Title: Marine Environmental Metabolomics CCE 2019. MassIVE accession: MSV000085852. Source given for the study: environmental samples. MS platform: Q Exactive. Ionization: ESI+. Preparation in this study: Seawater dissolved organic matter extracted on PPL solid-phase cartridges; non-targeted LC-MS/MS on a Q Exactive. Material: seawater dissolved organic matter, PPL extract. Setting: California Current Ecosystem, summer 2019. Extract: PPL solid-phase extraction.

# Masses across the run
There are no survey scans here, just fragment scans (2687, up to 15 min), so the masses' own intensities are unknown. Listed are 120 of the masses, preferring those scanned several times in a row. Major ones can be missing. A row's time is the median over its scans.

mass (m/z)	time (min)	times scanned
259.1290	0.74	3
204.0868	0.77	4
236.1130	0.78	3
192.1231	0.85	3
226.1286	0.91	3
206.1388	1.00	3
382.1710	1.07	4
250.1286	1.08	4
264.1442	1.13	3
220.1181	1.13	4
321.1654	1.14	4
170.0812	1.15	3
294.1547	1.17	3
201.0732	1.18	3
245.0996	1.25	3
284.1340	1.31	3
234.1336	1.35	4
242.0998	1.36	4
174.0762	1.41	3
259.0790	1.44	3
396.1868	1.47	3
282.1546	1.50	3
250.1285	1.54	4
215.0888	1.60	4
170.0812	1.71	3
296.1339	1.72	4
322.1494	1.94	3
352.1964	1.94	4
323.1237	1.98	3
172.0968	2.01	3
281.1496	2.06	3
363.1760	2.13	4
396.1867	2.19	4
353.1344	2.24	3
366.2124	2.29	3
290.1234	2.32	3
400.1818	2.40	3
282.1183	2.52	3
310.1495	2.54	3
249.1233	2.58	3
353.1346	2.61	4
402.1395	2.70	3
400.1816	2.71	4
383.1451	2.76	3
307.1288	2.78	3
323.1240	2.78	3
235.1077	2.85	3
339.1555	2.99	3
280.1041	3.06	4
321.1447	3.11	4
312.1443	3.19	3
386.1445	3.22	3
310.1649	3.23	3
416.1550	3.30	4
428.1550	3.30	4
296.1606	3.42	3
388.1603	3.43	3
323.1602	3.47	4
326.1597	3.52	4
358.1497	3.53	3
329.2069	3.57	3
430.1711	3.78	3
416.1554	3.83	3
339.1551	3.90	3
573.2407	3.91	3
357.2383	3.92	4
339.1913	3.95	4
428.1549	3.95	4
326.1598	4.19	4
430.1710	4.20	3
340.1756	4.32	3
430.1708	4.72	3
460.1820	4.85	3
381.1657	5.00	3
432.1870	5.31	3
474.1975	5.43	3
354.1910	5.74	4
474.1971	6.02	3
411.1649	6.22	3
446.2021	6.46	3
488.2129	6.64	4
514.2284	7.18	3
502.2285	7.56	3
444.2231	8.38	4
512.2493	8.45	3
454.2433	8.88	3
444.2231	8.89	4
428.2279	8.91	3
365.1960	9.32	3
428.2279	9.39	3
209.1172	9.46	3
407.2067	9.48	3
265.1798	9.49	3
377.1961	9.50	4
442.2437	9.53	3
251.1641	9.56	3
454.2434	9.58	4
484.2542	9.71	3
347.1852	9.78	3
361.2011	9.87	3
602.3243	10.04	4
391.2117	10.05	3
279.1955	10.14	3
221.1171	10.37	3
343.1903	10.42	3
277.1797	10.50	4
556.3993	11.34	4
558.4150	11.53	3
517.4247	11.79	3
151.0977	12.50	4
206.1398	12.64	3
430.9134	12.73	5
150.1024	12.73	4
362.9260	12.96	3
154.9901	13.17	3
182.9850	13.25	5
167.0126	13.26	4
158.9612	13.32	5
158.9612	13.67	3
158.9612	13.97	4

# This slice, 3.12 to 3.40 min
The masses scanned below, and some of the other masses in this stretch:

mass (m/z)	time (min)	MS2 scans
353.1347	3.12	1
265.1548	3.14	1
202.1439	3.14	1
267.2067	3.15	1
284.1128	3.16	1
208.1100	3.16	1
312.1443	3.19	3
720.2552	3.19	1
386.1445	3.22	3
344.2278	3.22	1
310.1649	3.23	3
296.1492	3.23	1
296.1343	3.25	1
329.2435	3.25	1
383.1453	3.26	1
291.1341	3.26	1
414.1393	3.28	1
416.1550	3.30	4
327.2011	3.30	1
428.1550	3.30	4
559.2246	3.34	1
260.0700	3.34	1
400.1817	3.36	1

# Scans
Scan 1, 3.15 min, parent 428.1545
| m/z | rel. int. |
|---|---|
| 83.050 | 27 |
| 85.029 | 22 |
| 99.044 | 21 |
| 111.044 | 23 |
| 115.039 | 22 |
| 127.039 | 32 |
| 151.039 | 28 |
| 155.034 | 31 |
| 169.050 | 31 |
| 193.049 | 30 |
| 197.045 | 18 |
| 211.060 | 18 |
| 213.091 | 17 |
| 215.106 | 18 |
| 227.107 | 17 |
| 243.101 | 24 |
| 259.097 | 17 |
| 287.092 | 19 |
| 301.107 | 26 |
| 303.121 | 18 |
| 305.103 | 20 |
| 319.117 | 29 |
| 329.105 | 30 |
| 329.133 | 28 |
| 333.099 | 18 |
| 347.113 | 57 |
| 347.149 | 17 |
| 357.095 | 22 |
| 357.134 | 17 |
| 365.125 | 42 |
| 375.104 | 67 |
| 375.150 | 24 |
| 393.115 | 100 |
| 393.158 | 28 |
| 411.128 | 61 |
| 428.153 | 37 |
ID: C19H26NO10+; most likely C19H22O10 as [M+NH4]+. No structure assigned. (p = 0.85).
Assigned peaks: 83.050 C5H7O+; 85.029 C4H5O2+; 99.044 C5H7O2+; 111.044 C6H7O2+; 115.039 C5H7O3+; 127.039 C6H7O3+; 151.039 C8H7O3+; 155.034 C7H7O4+; 169.050 C8H9O4+; 197.045 C9H9O5+; 213.091 C14H13O2+; 227.107 C15H15O2+; 243.101 C15H15O3+; 259.097 C15H15O4+; 287.092 C16H15O5+; 301.107 C17H17O5+; 305.103 C16H17O6+; 319.117 C17H19O6+; 333.099 C17H17O7+; 347.113 C18H19O7+; 365.125 C18H21O8+ loss of CH5NO2; 411.128 C19H23O10+ loss of NH3; 428.153 C19H26NO10+ (precursor)

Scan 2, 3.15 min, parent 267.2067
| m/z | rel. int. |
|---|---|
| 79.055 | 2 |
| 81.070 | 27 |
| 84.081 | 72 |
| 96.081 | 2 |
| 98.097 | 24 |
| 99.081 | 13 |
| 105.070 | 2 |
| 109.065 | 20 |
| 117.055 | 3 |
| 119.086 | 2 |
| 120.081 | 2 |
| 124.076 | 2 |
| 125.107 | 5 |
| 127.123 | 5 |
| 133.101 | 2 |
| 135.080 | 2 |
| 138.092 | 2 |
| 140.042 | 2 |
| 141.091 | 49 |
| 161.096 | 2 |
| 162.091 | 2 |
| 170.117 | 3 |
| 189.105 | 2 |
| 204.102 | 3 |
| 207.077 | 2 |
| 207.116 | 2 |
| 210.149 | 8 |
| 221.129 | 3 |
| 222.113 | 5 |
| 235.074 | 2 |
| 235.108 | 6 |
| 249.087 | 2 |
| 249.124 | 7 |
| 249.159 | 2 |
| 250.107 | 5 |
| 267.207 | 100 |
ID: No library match. Tentative formulas, best first: C15H27N2O2+, score 0.57. If right, neutral C15H26N2O2, [M+H]+. Assuming C15H27N2O2+: fragment formulas: 210.149 C12H20NO2+, 141.091 C8H13O2+, 127.123 C7H15N2+, 125.107 C7H13N2+, 109.065 C7H9O+, 99.081 C6H11O+, 98.097 C6H12N+, 84.081 C5H10N+, 81.070 C6H9+.

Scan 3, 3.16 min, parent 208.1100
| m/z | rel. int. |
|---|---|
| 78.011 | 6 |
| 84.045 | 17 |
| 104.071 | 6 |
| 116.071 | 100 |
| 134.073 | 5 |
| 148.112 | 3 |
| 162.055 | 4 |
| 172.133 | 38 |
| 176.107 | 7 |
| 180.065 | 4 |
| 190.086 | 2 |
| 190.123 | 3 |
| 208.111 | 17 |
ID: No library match. Tentative formulas, best first: C9H19ClNO2+, score 0.10. Mass differences fit HCl to 172.133. By mass alone: 116.071 C5H10NO2+, 104.071 C4H10NO2+, 84.045 C4H6NO+. Possible markers: 84.045 (glutamate or glutamine fragment).

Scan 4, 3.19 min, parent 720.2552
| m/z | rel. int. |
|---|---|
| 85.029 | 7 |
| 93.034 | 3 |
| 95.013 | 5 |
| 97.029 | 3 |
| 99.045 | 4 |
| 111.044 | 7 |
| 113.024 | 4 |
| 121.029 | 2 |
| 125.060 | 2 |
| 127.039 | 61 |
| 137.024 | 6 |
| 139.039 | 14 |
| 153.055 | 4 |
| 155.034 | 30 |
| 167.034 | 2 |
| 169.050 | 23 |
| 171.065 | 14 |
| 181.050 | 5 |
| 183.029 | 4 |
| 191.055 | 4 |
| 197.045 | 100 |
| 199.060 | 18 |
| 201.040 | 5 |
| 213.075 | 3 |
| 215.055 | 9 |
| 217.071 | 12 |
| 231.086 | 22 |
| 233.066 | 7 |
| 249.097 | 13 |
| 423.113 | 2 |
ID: C27H46NO21+; most likely C27H42O21 as [M+NH4]+. No structure assigned. (p = 0.87).
Assigned peaks: 85.029 C4H5O2+; 95.013 C5H3O2+; 111.044 C6H7O2+; 127.039 C6H7O3+; 137.024 C7H5O3+; 139.039 C7H7O3+; 153.055 C8H9O3+; 155.034 C7H7O4+; 169.050 C8H9O4+; 171.065 C8H11O4+; 181.050 C9H9O4+; 183.029 C8H7O5+; 191.055 C7H11O6+; 197.045 C9H9O5+; 199.060 C9H11O5+; 201.040 C8H9O6+; 215.055 C9H11O6+; 217.071 C9H13O6+; 231.086 C10H15O6+; 233.066 C9H13O7+; 249.097 C10H17O7+

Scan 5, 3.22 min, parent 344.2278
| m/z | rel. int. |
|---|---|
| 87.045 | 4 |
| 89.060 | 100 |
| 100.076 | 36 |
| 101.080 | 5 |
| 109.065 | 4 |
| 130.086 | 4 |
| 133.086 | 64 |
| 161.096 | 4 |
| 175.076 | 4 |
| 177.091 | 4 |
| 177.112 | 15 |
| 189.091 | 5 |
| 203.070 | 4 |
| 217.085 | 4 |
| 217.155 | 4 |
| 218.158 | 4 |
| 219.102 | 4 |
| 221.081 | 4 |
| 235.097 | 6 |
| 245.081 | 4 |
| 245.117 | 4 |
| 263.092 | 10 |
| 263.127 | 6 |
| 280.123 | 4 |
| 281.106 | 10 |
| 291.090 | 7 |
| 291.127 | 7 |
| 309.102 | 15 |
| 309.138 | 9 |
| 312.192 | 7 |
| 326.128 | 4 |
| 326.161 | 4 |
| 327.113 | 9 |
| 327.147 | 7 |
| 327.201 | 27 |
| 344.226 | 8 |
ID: The ion is C14H34NO8+. (p = 1.00).
Assigned peaks: 89.060 C4H9O2+; 133.086 C6H13O3+; 177.112 C8H17O4+; 189.091 C12H13O2+; 327.201 C14H31O8+ loss of NH3; 344.226 C14H34NO8+ (precursor)

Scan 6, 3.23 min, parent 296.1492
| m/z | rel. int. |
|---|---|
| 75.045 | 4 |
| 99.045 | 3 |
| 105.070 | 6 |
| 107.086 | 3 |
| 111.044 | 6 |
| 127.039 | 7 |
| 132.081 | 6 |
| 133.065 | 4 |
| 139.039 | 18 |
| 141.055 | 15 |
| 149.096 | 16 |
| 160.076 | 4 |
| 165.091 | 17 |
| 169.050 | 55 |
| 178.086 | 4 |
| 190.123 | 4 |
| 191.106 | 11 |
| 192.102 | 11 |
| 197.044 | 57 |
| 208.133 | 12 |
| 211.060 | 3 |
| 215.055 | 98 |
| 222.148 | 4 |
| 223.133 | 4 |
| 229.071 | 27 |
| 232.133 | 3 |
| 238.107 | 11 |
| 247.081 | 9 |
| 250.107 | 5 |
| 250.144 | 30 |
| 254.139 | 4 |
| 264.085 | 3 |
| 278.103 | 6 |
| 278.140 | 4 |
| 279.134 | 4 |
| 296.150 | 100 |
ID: C15H22NO5+; most likely C15H21NO5 as [M+H]+. No structure assigned. (p = 0.87).
Assigned peaks: 75.045 C3H7O2+; 105.070 C8H9+; 111.044 C6H7O2+; 127.039 C6H7O3+; 132.081 C9H10N+; 139.039 C7H7O3+; 141.055 C7H9O3+; 149.096 C10H13O+; 160.076 C10H10NO+; 165.091 C10H13O2+; 169.050 C8H9O4+; 178.086 C10H12NO2+; 190.123 C12H16NO+; 191.106 C12H15O2+; 192.102 C11H14NO2+; 197.044 C9H9O5+ loss of C6H13N; 208.133 C12H18NO2+ loss of C3H4O3; 223.133 C13H19O3+ loss of C2H3NO2; 238.107 C12H16NO4+ loss of C3H6O; 250.144 C14H20NO3+ loss of CH2O2; 254.139 C13H20NO4+ loss of C2H2O; 278.140 C15H20NO4+ loss of H2O; 296.150 C15H22NO5+ (precursor)

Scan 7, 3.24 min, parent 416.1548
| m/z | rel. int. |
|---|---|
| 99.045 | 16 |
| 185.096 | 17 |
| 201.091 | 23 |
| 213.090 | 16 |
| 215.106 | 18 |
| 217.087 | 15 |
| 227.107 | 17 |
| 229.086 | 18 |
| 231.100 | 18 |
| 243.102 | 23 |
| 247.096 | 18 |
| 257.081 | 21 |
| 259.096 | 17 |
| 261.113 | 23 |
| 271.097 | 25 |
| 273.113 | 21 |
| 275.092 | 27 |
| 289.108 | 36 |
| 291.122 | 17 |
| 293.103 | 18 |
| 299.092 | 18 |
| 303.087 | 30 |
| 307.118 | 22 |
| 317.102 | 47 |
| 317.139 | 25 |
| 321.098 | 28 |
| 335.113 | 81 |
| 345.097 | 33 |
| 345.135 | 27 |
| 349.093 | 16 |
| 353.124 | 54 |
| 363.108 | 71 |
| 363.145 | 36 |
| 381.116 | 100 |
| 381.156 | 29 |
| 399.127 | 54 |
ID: C18H26NO10+; most likely C18H22O10 as [M+NH4]+. No structure assigned. (p = 0.97).
Assigned peaks: 99.045 C5H7O2+; 185.096 C13H13O+; 201.091 C13H13O2+; 217.087 C13H13O3+; 227.107 C15H15O2+; 243.102 C15H15O3+; 247.096 C14H15O4+; 257.081 C15H13O4+; 259.096 C15H15O4+; 261.113 C15H17O4+; 271.097 C16H15O4+; 273.113 C16H17O4+; 275.092 C15H15O5+; 289.108 C16H17O5+; 291.122 C16H19O5+; 293.103 C15H17O6+; 299.092 C17H15O5+; 303.087 C16H15O6+; 307.118 C16H19O6+; 317.102 C17H17O6+; 321.098 C16H17O7+; 335.113 C17H19O7+; 345.097 C18H17O7+; 349.093 C17H17O8+; 353.124 C17H21O8+ loss of CH5NO2; 363.108 C18H19O8+ loss of 2 H2O + NH3

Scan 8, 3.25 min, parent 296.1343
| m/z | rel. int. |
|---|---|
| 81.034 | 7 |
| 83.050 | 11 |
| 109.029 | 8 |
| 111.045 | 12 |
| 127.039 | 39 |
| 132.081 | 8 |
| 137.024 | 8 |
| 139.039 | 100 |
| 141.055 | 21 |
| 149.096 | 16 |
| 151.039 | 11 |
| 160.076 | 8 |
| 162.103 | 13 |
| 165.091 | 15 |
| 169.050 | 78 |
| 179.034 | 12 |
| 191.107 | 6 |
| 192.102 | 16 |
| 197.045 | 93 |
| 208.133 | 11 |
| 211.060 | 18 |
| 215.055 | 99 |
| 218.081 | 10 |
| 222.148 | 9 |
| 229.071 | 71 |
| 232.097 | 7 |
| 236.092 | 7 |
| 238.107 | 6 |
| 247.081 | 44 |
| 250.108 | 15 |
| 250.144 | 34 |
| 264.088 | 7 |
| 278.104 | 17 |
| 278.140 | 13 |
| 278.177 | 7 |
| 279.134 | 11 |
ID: C11H22NO8+; most likely C11H18O8 as [M+NH4]+. No structure assigned. (p = 0.90).
Assigned peaks: 81.034 C5H5O+; 83.050 C5H7O+; 109.029 C6H5O2+; 111.045 C6H7O2+; 127.039 C6H7O3+; 137.024 C7H5O3+; 139.039 C7H7O3+; 141.055 C7H9O3+; 149.096 C10H13O+; 151.039 C8H7O3+; 160.076 C10H10NO+; 165.091 C10H13O2+; 169.050 C8H9O4+; 179.034 C9H7O4+; 197.045 C9H9O5+; 211.060 C10H11O5+; 215.055 C9H11O6+; 229.071 C10H13O6+; 247.081 C10H15O7+

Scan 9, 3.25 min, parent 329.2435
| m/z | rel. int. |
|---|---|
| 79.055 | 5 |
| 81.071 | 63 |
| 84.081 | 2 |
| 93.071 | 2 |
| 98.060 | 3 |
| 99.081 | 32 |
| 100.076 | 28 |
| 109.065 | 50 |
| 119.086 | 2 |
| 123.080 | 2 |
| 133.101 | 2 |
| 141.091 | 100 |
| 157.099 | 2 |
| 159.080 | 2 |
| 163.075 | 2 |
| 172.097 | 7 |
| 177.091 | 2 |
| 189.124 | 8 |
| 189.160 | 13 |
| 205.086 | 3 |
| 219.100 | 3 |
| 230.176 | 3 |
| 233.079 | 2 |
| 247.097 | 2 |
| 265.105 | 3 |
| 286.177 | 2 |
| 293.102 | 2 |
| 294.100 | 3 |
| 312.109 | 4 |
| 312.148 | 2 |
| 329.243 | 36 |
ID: C17H33N2O4+; most likely C17H32N2O4 as [M+H]+. No structure assigned. (p = 0.72).
Assigned peaks: 79.055 C6H7+; 81.071 C6H9+; 99.081 C6H11O+; 100.076 C5H10NO+; 109.065 C7H9O+; 141.091 C8H13O2+; 172.097 C8H14NO3+; 189.124 C8H17N2O3+; 189.160 C9H21N2O2+; 329.243 C17H33N2O4+ (precursor)

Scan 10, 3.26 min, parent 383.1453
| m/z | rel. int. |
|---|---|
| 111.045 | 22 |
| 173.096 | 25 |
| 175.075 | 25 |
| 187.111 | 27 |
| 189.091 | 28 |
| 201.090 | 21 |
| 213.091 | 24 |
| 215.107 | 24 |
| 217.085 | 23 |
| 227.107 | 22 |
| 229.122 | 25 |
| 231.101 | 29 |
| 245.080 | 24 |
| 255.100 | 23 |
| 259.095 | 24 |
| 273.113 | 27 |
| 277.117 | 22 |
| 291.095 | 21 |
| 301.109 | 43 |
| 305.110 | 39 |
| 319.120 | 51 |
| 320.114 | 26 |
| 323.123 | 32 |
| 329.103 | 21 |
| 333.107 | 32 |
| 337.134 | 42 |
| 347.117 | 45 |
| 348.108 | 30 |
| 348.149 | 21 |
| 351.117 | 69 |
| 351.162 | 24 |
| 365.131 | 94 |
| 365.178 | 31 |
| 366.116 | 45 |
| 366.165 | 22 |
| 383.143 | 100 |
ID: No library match. Formula: undetermined. By mass alone: 111.045 C6H7O2+.

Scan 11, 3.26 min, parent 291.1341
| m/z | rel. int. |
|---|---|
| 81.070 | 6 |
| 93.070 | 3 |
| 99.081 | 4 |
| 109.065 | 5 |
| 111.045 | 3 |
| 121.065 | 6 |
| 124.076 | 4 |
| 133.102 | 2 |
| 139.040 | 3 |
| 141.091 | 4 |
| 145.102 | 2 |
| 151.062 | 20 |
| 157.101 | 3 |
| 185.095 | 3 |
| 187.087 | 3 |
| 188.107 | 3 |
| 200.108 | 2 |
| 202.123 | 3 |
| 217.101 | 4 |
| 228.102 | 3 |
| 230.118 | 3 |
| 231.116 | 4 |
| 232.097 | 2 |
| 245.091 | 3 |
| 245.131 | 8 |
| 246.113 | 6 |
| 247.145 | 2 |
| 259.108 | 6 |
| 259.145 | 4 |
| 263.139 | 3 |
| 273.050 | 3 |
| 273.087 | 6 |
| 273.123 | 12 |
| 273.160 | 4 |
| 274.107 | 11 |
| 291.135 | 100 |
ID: Ion formula probably C15H19N2O4+. (p = 0.84).
Assigned peaks: 81.070 C6H9+; 93.070 C7H9+; 99.081 C6H11O+; 109.065 C7H9O+; 111.045 C6H7O2+; 121.065 C8H9O+; 124.076 C7H10NO+; 133.102 C10H13+; 139.040 C7H7O3+; 141.091 C8H13O2+; 145.102 C11H13+; 157.101 C12H13+; 187.087 C11H11N2O+; 188.107 C12H14NO+; 200.108 C13H14NO+ loss of C2H5NO3; 202.123 C13H16NO+ loss of C2H3NO3; 228.102 C14H14NO2+ loss of CH5NO2; 230.118 C14H16NO2+ loss of CH3NO2; 232.097 C13H14NO3+ loss of C2H5NO; 246.113 C14H16NO3+ loss of CH3NO; 247.145 C14H19N2O2+ loss of CO2; 259.108 C14H15N2O3+ loss of CH4O; 263.139 C14H19N2O3+ loss of CO; 273.123 C15H17N2O3+ loss of H2O; 274.107 C15H16NO4+ loss of NH3; 291.135 C15H19N2O4+ (precursor)

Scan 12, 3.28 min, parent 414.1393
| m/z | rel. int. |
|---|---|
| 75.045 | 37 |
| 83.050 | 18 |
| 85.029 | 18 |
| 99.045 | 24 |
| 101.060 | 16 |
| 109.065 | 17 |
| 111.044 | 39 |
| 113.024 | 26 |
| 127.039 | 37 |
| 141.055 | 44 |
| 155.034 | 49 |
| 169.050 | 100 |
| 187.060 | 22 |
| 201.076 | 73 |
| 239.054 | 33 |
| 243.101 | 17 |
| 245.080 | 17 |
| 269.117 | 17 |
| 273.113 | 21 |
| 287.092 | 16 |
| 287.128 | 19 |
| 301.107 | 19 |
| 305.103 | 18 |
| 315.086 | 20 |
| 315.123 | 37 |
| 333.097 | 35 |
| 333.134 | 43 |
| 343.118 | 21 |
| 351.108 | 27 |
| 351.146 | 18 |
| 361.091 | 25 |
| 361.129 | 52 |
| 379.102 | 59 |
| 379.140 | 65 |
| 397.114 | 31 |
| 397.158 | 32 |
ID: C18H24NO10+; most likely C18H20O10 as [M+NH4]+. No structure assigned. (p = 0.88).
Assigned peaks: 75.045 C3H7O2+; 83.050 C5H7O+; 85.029 C4H5O2+; 99.045 C5H7O2+; 101.060 C5H9O2+; 109.065 C7H9O+; 111.044 C6H7O2+; 113.024 C5H5O3+; 127.039 C6H7O3+; 141.055 C7H9O3+; 155.034 C7H7O4+; 169.050 C8H9O4+; 187.060 C8H11O5+; 201.076 C9H13O5+; 269.117 C17H17O3+; 273.113 C16H17O4+; 287.092 C16H15O5+; 287.128 C17H19O4+; 301.107 C17H17O5+; 305.103 C16H17O6+; 315.086 C17H15O6+; 333.097 C17H17O7+; 351.108 C17H19O8+ loss of CH5NO2; 379.102 C18H19O9+ loss of H2O + NH3; 397.114 C18H21O10+ loss of NH3

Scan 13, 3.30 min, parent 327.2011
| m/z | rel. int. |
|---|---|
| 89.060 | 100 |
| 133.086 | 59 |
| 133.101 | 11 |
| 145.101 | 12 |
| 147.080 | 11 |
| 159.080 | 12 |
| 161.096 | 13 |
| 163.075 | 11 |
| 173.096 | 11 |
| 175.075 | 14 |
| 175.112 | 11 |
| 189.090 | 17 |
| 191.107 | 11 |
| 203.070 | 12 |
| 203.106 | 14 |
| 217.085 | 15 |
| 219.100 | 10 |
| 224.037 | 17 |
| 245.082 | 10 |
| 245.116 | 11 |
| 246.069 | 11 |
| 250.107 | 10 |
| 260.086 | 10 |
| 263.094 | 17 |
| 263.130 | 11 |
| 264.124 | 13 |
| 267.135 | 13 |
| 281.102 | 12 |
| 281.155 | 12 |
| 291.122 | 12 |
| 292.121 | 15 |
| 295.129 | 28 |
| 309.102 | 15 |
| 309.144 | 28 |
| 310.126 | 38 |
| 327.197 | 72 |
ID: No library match. Formula: undetermined. By mass alone: 89.060 C4H9O2+. Possible markers: 89.060 (polyethylene glycol unit).

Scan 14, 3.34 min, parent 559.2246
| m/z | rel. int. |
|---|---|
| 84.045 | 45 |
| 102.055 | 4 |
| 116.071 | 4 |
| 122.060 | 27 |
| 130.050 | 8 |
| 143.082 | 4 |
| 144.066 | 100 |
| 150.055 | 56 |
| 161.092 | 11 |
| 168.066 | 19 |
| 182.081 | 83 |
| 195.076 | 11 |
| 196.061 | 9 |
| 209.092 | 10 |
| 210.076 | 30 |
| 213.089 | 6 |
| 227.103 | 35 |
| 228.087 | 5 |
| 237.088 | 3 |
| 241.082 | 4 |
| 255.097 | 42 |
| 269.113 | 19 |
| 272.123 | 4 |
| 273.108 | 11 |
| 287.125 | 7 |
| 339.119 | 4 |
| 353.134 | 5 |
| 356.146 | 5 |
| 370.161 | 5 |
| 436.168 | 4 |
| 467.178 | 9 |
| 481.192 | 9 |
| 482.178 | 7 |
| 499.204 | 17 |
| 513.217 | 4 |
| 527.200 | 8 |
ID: C23H35N4O12+; most likely C23H34N4O12 as [M+H]+. No structure assigned. (p = 0.90).
Assigned peaks: 84.045 C4H6NO+; 116.071 C5H10NO2+; 122.060 C7H8NO+; 130.050 C5H8NO3+; 144.066 C6H10NO3+; 150.055 C8H8NO2+; 161.092 C6H13N2O3+; 168.066 C8H10NO3+; 182.081 C9H12NO3+; 195.076 C9H11N2O3+; 196.061 C9H10NO4+; 209.092 C10H13N2O3+; 210.076 C10H12NO4+; 213.089 C9H13N2O4+; 227.103 C10H15N2O4+; 228.087 C10H14NO5+; 241.082 C10H13N2O5+; 255.097 C11H15N2O5+; 269.113 C12H17N2O5+; 273.108 C11H17N2O6+; 287.125 C12H19N2O6+; 339.119 C15H19N2O7+; 353.134 C16H21N2O7+; 356.146 C15H22N3O7+; 370.161 C16H24N3O7+; 467.178 C20H27N4O9+ loss of C3H8O3; 482.178 C21H28N3O10+ loss of C2H7NO2; 499.204 C21H31N4O10+ loss of C2H4O2; 527.200 C22H31N4O11+ loss of CH4O

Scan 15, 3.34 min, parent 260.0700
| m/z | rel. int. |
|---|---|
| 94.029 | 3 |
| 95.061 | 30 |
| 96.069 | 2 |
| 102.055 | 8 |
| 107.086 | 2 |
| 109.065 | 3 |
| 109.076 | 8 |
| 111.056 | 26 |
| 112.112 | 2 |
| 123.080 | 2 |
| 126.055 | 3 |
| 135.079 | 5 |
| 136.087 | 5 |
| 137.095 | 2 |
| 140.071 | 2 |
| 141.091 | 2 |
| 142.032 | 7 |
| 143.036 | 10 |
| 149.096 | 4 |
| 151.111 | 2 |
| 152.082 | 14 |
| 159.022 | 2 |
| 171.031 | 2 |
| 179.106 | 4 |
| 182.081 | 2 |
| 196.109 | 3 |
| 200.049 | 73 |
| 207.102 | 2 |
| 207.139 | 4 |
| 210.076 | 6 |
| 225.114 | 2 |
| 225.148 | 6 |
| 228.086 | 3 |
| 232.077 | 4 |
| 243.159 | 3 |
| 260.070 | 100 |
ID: C9H14N3O4S+; most likely C9H13N3O4S as [M+H]+. No structure assigned. (p = 0.93). Likely class: Carboxylic acids and derivatives.
Assigned peaks: 94.029 C5H4NO+; 95.061 C5H7N2+; 102.055 C4H8NO2+; 109.076 C6H9N2+; 111.056 C5H7N2O+; 126.055 C6H8NO2+; 136.087 C7H10N3+; 142.032 C6H8NOS+; 143.036 C9H5NO+•; 152.082 C7H10N3O+; 200.049 C7H10N3O2S+ loss of C2H4O2; 260.070 C9H14N3O4S+ (precursor)

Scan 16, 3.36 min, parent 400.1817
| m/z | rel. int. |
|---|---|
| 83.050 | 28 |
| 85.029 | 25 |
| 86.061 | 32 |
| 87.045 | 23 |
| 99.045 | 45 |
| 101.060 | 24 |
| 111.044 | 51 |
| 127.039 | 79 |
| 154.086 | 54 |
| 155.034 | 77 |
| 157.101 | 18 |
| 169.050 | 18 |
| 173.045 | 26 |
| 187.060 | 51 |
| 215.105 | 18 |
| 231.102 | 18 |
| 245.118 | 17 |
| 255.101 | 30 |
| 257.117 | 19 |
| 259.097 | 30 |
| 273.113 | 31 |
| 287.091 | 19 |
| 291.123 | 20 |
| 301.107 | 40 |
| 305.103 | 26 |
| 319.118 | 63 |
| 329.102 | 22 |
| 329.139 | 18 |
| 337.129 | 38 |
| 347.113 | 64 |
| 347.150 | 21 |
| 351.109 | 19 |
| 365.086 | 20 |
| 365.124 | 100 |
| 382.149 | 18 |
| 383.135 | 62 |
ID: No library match. Formula: undetermined. By mass alone: 127.039 C6H7O3+, 111.044 C6H7O2+, 101.060 C5H9O2+, 99.045 C5H7O2+, 87.045 C4H7O2+, 86.061 C4H8NO+, 85.029 C4H5O2+, 83.050 C5H7O+.

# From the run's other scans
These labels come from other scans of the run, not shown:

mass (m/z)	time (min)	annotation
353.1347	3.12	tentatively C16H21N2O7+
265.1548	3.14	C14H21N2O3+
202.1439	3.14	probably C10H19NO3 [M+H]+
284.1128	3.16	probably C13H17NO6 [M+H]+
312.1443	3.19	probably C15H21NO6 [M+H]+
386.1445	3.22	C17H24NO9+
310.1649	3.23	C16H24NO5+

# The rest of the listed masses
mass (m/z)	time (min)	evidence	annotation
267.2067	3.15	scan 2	unassigned
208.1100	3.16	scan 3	unassigned
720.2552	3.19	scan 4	probably C27H42O21 [M+NH4]+
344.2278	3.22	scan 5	C14H34NO8+
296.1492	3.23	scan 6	probably C15H21NO5 [M+H]+
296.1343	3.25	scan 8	probably C11H18O8 [M+NH4]+
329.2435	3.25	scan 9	probably C17H32N2O4 [M+H]+
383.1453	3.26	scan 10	unassigned
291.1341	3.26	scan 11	tentatively C15H19N2O4+
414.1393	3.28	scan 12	probably C18H20O10 [M+NH4]+
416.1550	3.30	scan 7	probably C18H22O10 [M+NH4]+
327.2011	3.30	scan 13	unassigned
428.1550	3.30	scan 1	probably C19H22O10 [M+NH4]+
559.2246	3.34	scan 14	probably C23H34N4O12 [M+H]+
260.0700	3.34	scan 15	probably C9H13N3O4S [M+H]+
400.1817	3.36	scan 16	unassigned